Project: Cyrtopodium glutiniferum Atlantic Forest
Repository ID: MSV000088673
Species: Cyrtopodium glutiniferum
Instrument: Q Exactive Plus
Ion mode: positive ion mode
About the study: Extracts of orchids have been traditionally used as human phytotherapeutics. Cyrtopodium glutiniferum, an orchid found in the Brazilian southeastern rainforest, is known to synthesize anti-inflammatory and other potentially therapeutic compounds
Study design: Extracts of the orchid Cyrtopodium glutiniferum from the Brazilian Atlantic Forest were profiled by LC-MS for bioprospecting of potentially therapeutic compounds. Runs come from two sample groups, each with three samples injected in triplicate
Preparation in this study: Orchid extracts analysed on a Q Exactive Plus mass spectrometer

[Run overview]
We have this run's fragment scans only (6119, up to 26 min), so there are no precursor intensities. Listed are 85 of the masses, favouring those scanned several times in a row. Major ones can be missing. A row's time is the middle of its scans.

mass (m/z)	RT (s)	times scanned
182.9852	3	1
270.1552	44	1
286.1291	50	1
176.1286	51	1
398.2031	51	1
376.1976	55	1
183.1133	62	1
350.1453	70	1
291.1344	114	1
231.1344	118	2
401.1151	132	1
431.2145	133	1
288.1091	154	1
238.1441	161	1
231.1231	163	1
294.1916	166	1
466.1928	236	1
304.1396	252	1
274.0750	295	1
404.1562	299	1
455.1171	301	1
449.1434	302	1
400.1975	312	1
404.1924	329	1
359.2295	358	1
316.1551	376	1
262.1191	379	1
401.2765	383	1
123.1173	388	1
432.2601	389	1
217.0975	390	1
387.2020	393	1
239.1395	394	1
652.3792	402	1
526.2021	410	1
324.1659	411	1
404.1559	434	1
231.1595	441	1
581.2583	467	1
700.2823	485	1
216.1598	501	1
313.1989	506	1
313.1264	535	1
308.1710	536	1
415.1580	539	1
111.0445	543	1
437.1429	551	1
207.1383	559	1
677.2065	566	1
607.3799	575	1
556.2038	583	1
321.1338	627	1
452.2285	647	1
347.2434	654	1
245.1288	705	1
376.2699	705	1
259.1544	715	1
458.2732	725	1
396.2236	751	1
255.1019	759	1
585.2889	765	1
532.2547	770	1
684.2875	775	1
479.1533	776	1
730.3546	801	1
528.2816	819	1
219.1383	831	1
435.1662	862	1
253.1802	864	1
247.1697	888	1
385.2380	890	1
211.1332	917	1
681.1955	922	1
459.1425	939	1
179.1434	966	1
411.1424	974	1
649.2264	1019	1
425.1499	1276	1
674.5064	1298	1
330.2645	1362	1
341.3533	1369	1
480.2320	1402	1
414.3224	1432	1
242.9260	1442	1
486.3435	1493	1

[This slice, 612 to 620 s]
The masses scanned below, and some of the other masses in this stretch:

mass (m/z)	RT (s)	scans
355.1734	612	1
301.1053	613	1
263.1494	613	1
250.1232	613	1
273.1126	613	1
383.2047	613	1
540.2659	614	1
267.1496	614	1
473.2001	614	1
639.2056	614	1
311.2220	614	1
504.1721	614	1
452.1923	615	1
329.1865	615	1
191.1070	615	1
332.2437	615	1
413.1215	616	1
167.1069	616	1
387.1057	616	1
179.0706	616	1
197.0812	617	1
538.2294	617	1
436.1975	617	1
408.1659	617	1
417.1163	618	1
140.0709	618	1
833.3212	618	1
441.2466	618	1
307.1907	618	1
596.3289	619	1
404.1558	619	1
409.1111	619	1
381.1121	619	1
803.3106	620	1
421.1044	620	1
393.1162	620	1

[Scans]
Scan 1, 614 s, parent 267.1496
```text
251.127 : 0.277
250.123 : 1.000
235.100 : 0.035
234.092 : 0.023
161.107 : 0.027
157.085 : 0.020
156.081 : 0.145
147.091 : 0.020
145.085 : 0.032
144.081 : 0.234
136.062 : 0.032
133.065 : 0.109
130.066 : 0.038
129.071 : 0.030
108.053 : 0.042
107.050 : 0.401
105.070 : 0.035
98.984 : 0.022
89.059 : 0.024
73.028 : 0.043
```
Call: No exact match. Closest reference: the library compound, c1coc(CNCCc2c[nH]c3ccccc23)c1 ([M+H]+ 241.1335), shifted by +26.0157 (+C2H2). Ion C17H19N2O+, neutral C17H18N2O. The link is tentative.
Annotated peaks: 107.050 C7H7O+; 130.066 C9H8N+; 133.065 C9H9O+; 144.081 C10H10N+; 156.081 C11H10N+; 250.123 C17H16NO+ loss of NH3

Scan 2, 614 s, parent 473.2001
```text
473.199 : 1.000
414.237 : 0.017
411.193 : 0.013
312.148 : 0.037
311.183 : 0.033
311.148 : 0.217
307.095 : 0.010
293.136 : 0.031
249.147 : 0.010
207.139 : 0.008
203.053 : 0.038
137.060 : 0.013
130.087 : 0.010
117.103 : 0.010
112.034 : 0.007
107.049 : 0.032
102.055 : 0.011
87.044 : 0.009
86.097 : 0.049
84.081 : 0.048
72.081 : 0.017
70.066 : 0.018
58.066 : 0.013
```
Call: Losses from the precursor: C6H10O5 to 311.148. Small ions: 107.049 C7H7O+, 102.055 C4H8NO2+, 86.097 C5H12N+, 84.081 C5H10N+, 72.081 C4H10N+, 70.066 C4H8N+, 58.066 C3H8N+. Often a marker: 86.097 (leucine or isoleucine immonium), 84.081 (lysine or pipecolate immonium); isomers are possible.

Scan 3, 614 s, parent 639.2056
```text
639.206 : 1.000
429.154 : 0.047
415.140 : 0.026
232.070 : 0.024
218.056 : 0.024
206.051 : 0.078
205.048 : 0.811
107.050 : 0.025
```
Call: Ion C31H36NaO13+, likely [M+Na]+ of C31H36O13; structure open. Estimated probability 0.97.
Annotated peaks: 205.048 C9H10NaO4+; 429.154 C21H26NaO8+; 639.206 precursor

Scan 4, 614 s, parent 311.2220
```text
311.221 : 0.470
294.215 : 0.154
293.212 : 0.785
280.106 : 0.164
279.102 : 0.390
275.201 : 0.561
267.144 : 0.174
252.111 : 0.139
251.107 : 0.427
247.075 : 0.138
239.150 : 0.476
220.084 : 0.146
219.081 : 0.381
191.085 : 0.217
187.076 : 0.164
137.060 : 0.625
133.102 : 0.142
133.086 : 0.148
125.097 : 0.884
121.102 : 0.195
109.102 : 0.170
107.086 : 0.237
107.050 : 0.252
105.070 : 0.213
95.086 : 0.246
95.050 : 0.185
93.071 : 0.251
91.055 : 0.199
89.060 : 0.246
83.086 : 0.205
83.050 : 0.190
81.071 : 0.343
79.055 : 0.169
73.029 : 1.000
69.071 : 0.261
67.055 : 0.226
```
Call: The ion is C18H31O4+. Estimated probability 1.00.
Annotated peaks: 67.055 C5H7+; 69.071 C5H9+; 73.029 C3H5O2+; 79.055 C6H7+; 81.071 C6H9+; 83.050 C5H7O+; 83.086 C6H11+; 91.055 C7H7+; 93.071 C7H9+; 95.050 C6H7O+; 95.086 C7H11+; 105.070 C8H9+; 107.050 C7H7O+; 107.086 C8H11+; 109.102 C8H13+; 121.102 C9H13+; 125.097 C8H13O+; 133.102 C10H13+; 137.060 C8H9O2+; 275.201 C18H27O2+ loss of 2 H2O; 293.212 C18H29O3+ loss of H2O; 311.221 precursor

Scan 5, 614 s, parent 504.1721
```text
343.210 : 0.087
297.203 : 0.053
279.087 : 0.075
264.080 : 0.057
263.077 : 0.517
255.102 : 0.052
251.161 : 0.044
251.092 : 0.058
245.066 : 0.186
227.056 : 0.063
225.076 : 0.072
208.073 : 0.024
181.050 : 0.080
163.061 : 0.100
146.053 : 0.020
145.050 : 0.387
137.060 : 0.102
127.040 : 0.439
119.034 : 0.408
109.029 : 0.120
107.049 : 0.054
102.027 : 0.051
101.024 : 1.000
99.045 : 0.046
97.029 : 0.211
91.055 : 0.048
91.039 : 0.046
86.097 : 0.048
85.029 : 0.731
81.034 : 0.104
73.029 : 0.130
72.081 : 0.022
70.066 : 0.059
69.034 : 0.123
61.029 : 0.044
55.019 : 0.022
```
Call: Ion C21H30NO13+, likely [M+NH4]+ of C21H26O13; structure open. Estimated probability 0.96.
Annotated peaks: 61.029 C2H5O2+; 69.034 C4H5O+; 73.029 C3H5O2+; 81.034 C5H5O+; 85.029 C4H5O2+; 91.039 C3H7O3+; 91.055 C7H7+; 97.029 C5H5O2+; 99.045 C5H7O2+; 101.024 C4H5O3+; 107.049 C7H7O+; 109.029 C6H5O2+; 119.034 C4H7O4+; 127.040 C6H7O3+; 137.060 C8H9O2+; 145.050 C6H9O4+; 163.061 C6H11O5+; 181.050 C9H9O4+; 227.056 C10H11O6+; 245.066 C10H13O7+; 251.092 C13H15O5+; 255.102 C16H15O3+; 263.077 C10H15O8+

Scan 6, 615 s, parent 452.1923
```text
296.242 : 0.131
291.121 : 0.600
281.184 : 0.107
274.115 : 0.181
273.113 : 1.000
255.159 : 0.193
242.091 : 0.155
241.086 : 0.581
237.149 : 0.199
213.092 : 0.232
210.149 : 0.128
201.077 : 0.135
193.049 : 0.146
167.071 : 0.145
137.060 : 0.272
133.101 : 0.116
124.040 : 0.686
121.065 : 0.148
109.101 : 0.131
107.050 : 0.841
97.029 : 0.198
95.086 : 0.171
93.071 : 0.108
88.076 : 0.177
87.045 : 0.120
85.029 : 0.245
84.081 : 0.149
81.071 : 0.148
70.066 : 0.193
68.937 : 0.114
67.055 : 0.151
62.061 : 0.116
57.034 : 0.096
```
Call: The ion is C22H30NO9+. Estimated probability 0.97.
Annotated peaks: 57.034 C3H5O+; 67.055 C5H7+; 81.071 C6H9+; 85.029 C4H5O2+; 87.045 C4H7O2+; 93.071 C7H9+; 95.086 C7H11+; 97.029 C5H5O2+; 107.050 C7H7O+; 109.101 C8H13+; 121.065 C8H9O+; 133.101 C10H13+; 137.060 C8H9O2+; 167.071 C9H11O3+; 201.077 C9H13O5+; 213.092 C14H13O2+; 237.149 C14H21O3+; 273.113 C16H17O4+

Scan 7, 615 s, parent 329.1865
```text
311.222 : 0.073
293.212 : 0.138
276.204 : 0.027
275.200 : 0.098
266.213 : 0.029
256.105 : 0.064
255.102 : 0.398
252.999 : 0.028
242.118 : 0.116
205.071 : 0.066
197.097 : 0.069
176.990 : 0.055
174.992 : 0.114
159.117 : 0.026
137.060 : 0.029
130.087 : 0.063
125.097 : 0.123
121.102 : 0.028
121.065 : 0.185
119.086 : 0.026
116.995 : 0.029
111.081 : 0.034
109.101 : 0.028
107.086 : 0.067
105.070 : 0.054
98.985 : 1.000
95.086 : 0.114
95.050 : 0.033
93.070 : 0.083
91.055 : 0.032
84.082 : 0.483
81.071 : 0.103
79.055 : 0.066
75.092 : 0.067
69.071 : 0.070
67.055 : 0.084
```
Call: Ion C19H25N2O3+, likely [M+H]+ of C19H24N2O3; structure open. Estimated probability 0.73.
Annotated peaks: 67.055 C5H7+; 69.071 C5H9+; 75.092 C3H11N2+; 79.055 C6H7+; 81.071 C6H9+; 84.082 C5H10N+; 93.070 C7H9+; 95.086 C7H11+; 105.070 C8H9+; 107.086 C8H11+; 121.065 C8H9O+; 125.097 C8H13O+; 130.087 C6H12NO2+; 197.097 C14H13O+; 242.118 C15H16NO2+ loss of C4H9NO; 255.102 C16H15O3+ loss of C3H10N2

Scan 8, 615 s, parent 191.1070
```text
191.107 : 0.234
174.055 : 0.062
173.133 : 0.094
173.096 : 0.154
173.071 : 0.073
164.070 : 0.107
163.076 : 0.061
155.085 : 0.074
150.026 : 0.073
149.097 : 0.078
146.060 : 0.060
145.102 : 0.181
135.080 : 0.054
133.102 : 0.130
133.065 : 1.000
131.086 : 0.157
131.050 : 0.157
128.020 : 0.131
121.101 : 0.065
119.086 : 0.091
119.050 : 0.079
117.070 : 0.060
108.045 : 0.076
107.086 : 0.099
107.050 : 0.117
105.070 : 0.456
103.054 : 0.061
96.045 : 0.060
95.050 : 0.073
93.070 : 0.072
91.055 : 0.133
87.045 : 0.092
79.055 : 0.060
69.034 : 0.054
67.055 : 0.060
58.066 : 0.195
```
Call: The ion is C12H15O2+. Estimated probability 1.00.
Annotated peaks: 67.055 C5H7+; 69.034 C4H5O+; 79.055 C6H7+; 87.045 C4H7O2+; 91.055 C7H7+; 93.070 C7H9+ loss of C5H6O2; 95.050 C6H7O+ loss of C6H8O; 103.054 C8H7+ loss of C4H8O2; 105.070 C8H9+ loss of C4H6O2; 107.050 C7H7O+ loss of C5H8O; 107.086 C8H11+ loss of C4H4O2; 117.070 C9H9+ loss of C3H6O2; 119.050 C8H7O+ loss of C4H8O; 119.086 C9H11+ loss of C3H4O2; 121.101 C9H13+ loss of C3H2O2; 131.050 C9H7O+ loss of C3H8O; 131.086 C10H11+ loss of C2H4O2; 133.065 C9H9O+ loss of C3H6O; 133.102 C10H13+ loss of C2H2O2; 145.102 C11H13+ loss of CH2O2; 149.097 C10H13O+ loss of C2H2O; 155.085 C12H11+ loss of 2 H2O; 163.076 C10H11O2+ loss of C2H4; 191.107 precursor

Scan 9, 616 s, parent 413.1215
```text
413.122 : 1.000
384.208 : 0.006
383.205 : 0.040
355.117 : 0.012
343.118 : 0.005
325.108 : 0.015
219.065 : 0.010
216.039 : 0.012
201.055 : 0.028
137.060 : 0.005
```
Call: Ion C20H22NaO8+, likely [M+Na]+ of C20H22O8; structure open.

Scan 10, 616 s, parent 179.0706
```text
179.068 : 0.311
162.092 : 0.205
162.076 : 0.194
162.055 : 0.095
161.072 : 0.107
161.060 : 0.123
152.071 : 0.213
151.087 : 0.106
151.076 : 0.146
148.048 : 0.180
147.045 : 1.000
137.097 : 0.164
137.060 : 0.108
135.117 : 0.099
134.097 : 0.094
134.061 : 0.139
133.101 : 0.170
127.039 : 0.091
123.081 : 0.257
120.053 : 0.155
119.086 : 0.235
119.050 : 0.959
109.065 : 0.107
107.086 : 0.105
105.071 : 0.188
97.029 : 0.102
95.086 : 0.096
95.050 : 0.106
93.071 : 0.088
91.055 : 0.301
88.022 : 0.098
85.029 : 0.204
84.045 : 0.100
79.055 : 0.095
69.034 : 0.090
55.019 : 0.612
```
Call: The ion is C10H11O3+. Estimated probability 1.00.
Structure candidates, most likely first: 25% Methyl 4-hydroxycinnamate, COC(=O)C=Cc1ccc(O)cc1 as [M+H]+; 7% Coniferyl aldehyde, COc1cc(C=CC=O)ccc1O as [M+H]+; 3% 5-hydroxyconiferyl alcohol, COc1cc(C=CCO)cc(O)c1O as [M+H-H2O]+; 65% not listed
Annotated peaks: 55.019 C3H3O+; 69.034 C4H5O+; 79.055 C6H7+; 85.029 C4H5O2+ loss of C6H6O; 91.055 C7H7+ loss of C3H4O3; 93.071 C7H9+ loss of C3H2O3; 95.050 C6H7O+ loss of C4H4O2; 95.086 C7H11+ loss of C3O3; 97.029 C5H5O2+ loss of C5H6O; 105.071 C8H9+ loss of C2H2O3; 107.086 C8H11+ loss of C2O3; 109.065 C7H9O+ loss of C3H2O2; 119.050 C8H7O+ loss of C2H4O2; 123.081 C8H11O+ loss of C2O2; 127.039 C6H7O3+ loss of C4H4; 137.060 C8H9O2+ loss of C2H2O; 147.045 C9H7O2+ loss of CH4O; 151.076 C9H11O2+ loss of CO; 161.060 C10H9O2+ loss of H2O

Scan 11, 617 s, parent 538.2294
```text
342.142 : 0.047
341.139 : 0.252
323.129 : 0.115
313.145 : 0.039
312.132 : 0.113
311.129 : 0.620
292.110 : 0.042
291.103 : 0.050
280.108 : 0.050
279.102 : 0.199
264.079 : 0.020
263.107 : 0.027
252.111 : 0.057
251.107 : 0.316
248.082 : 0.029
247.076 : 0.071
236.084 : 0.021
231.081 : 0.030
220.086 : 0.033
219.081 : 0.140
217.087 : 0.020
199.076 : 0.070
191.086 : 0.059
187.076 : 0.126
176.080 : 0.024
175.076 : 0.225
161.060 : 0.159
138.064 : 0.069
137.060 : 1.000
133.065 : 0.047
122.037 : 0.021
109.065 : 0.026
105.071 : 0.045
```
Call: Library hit: Dehydrodiconiferyl alcohol 4-O-beta-D-glucopyranoside; C26H32O11; [M+NH4]+; O(c1ccc(C2Oc3c(OC)cc(C=CCO)cc3C2CO)cc1OC)C1OC(CO)C(O)C(O)C1O. Regioisomers cannot be ruled out by MS2. Class: 2-arylbenzofuran flavonoids.
Annotated peaks: 133.065 C9H9O+; 137.060 C8H9O2+; 161.060 C10H9O2+; 175.076 C11H11O2+; 187.076 C12H11O2+; 191.086 C15H11+; 199.076 C13H11O2+; 217.087 C13H13O3+; 219.081 C16H11O+; 247.076 C17H11O2+; 251.107 C17H15O2+; 279.102 C18H15O3+; 291.103 C19H15O3+; 311.129 C19H19O4+; 341.139 C20H21O5+

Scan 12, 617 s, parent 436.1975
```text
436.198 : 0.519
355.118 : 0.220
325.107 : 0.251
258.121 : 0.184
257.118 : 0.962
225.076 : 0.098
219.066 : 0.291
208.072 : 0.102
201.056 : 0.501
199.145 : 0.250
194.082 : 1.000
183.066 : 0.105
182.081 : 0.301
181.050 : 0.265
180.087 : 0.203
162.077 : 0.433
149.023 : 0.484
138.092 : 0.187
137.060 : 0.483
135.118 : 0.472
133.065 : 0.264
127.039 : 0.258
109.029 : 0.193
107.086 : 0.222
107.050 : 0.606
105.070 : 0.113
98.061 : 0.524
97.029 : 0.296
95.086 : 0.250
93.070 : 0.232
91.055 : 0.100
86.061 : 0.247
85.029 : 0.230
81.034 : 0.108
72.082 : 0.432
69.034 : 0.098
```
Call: The ion is C22H30NO8+. Estimated probability 0.96.
Annotated peaks: 69.034 C4H5O+; 81.034 C5H5O+; 85.029 C4H5O2+; 91.055 C7H7+; 93.070 C7H9+; 95.086 C7H11+; 97.029 C5H5O2+; 105.070 C8H9+; 107.050 C7H7O+; 107.086 C8H11+; 109.029 C6H5O2+; 127.039 C6H7O3+; 133.065 C9H9O+; 135.118 C10H15+; 137.060 C8H9O2+; 149.023 C8H5O3+; 162.077 C6H12NO4+; 180.087 C6H14NO5+; 181.050 C9H9O4+; 182.081 C9H12NO3+; 183.066 C9H11O4+; 194.082 C10H12NO3+; 201.056 C12H9O3+; 219.066 C12H11O4+; 257.118 C16H17O3+; 436.198 precursor

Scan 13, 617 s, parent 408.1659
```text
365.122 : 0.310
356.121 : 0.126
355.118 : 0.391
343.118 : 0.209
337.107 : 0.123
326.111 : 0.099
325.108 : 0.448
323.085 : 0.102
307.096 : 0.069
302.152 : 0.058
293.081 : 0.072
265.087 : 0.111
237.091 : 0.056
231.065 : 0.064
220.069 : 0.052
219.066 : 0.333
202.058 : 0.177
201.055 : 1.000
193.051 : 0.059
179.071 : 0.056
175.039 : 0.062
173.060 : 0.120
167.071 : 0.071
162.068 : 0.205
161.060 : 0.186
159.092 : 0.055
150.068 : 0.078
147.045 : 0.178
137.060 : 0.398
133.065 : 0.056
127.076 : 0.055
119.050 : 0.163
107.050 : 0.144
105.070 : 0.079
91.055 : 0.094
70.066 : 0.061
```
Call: Appears at about the same time as scan 9, and the two masses fit one molecule, C20H22O8, as [M+Na]+ there and [M+NH4]+ here. So this ion is probably C20H26NO8+.
Annotated peaks: 91.055 C7H7+; 105.070 C8H9+; 107.050 C7H7O+; 119.050 C8H7O+; 127.076 C7H11O2+; 133.065 C9H9O+; 137.060 C8H9O2+; 147.045 C9H7O2+; 161.060 C10H9O2+; 162.068 C10H10O2+•; 167.071 C9H11O3+; 175.039 C10H7O3+; 179.071 C10H11O3+; 193.051 C10H9O4+; 201.055 C12H9O3+; 219.066 C12H11O4+; 265.087 C17H13O3+; 325.108 C19H17O5+

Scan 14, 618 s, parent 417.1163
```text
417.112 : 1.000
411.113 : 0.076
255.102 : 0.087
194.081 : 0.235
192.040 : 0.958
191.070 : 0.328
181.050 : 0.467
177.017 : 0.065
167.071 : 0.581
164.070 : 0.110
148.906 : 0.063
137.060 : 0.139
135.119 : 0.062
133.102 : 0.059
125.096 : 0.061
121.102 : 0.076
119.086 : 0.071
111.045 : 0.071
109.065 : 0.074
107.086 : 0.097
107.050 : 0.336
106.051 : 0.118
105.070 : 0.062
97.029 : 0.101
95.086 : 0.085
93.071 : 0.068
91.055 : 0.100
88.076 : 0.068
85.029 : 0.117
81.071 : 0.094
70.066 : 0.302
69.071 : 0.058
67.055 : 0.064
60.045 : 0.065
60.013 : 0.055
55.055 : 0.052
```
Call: Small ions: 133.102 C10H13+, 125.096 C8H13O+, 121.102 C9H13+, 119.086 C9H11+, 111.045 C6H7O2+, 109.065 C7H9O+, 107.086 C8H11+, 107.050 C7H7O+, 106.051 C3H8NO3+, 105.070 C8H9+, 97.029 C5H5O2+, 95.086 C7H11+, 93.071 C7H9+, 91.055 C7H7+, 88.076 C4H10NO+, 85.029 C4H5O2+, 81.071 C6H9+, 70.066 C4H8N+, 67.055 C5H7+, 60.045 C2H6NO+. Often a marker: 70.066 (proline immonium); isomers are possible.

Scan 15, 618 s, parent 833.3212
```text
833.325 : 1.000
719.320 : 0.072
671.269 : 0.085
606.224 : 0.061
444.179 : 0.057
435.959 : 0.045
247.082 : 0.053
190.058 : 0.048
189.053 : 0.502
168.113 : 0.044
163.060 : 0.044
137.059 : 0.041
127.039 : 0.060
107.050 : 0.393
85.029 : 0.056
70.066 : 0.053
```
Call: Losses from the precursor: C6H10O5 to 671.269. Small ions: 107.050 C7H7O+, 85.029 C4H5O2+, 70.066 C4H8N+.

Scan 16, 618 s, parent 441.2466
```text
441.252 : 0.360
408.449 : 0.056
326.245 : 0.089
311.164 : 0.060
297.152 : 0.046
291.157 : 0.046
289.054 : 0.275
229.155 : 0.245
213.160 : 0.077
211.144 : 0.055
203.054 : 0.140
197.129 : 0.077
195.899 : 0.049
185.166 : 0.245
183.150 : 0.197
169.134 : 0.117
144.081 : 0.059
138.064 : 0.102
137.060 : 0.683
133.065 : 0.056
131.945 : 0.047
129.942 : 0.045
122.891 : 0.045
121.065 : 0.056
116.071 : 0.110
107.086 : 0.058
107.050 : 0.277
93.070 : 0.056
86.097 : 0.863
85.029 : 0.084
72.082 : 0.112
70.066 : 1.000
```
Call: Tentative formulas, best first: C19H33N6O6+ 0.19. Small ions: 169.134 C9H17N2O+, 144.081 C10H10N+, 121.065 C8H9O+, 116.071 C5H10NO2+, 107.086 C8H11+, 107.050 C7H7O+, 93.070 C7H9+, 86.097 C5H12N+, 85.029 C4H5O2+, 72.082 C4H10N+, 70.066 C4H8N+. Often a marker: 86.097 (leucine or isoleucine immonium), 70.066 (proline immonium); isomers are possible.

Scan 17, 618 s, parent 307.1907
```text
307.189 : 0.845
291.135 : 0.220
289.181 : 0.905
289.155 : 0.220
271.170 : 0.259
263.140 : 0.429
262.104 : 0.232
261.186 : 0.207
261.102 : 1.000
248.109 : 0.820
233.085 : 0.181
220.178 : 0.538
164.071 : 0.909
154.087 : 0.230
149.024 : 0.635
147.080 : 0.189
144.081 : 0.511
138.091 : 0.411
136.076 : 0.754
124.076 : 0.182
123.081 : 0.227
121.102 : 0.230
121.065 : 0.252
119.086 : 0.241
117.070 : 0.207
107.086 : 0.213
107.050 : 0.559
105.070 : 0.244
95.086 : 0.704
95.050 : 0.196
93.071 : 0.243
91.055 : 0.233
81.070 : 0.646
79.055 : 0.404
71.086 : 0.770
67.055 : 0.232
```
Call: Losses from the precursor: H2O to 289.181, 2 H2O to 271.170, CH2O2 to 261.186. Small ions: 144.081 C10H10N+, 123.081 C8H11O+, 121.102 C9H13+, 121.065 C8H9O+, 119.086 C9H11+, 117.070 C9H9+, 107.086 C8H11+, 107.050 C7H7O+, 105.070 C8H9+, 95.086 C7H11+, 95.050 C6H7O+, 93.071 C7H9+, 91.055 C7H7+, 81.070 C6H9+, 79.055 C6H7+, 67.055 C5H7+. Often a marker: 91.055 (benzyl or tropylium); isomers are possible.

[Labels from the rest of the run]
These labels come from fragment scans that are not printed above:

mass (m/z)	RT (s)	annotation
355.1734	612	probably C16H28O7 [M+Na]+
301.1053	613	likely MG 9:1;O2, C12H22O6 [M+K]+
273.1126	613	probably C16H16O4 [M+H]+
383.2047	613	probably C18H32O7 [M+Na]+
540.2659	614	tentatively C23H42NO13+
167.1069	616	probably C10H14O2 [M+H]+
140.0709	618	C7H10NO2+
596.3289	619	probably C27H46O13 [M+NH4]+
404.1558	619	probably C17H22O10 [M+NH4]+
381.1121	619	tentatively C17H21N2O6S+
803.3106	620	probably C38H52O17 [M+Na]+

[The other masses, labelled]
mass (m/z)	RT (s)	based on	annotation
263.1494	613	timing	probably [M+H]+ of the molecule that gives 301.1053 (likely MG 9:1;O2)
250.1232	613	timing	probably [M+H-NH3]+ of the molecule that gives 267.1496 (C17H18N2O)
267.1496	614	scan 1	probably C17H18N2O [M+H]+
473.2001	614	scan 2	unlabelled
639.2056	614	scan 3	probably C31H36O13 [M+Na]+
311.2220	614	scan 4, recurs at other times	C18H31O4+ (perhaps background, or a peak's tail)
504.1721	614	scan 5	probably C21H26O13 [M+NH4]+
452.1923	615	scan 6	C22H30NO9+
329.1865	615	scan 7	probably C19H24N2O3 [M+H]+
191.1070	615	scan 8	C12H15O2+
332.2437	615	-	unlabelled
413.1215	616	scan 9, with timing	probably [M+Na]+ of the molecule that gives 408.1659 (C20H22O8)
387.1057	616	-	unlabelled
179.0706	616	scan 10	C10H11O3+
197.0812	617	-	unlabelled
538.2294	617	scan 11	putatively Dehydrodiconiferyl alcohol 4-O-beta-D-glucopyranoside or an isomer, C26H32O11 [M+NH4]+
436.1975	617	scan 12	C22H30NO8+
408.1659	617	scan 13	probably C20H22O8 [M+NH4]+
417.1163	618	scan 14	unlabelled
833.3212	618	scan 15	unlabelled
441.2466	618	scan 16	unlabelled
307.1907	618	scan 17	unlabelled
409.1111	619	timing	probably [M+Na]+ of the molecule that gives 404.1558 (C17H22O10)
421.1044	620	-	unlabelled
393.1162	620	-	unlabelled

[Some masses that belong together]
- At 613 s, 2 masses probably come from one molecule, likely MG 9:1;O2 (C12H22O6): 301.1053 [M+K]+ and 263.1494 [M+H]+.
- At 614 s, 2 masses probably come from one molecule, C17H18N2O: 267.1496 [M+H]+ and 250.1232 [M+H-NH3]+.
- At 617 s, 2 masses probably come from one molecule, C20H22O8: 408.1659 [M+NH4]+ and 413.1215 [M+Na]+.
- At 619 s, 2 masses probably come from one molecule, C17H22O10: 404.1558 [M+NH4]+ and 409.1111 [M+Na]+.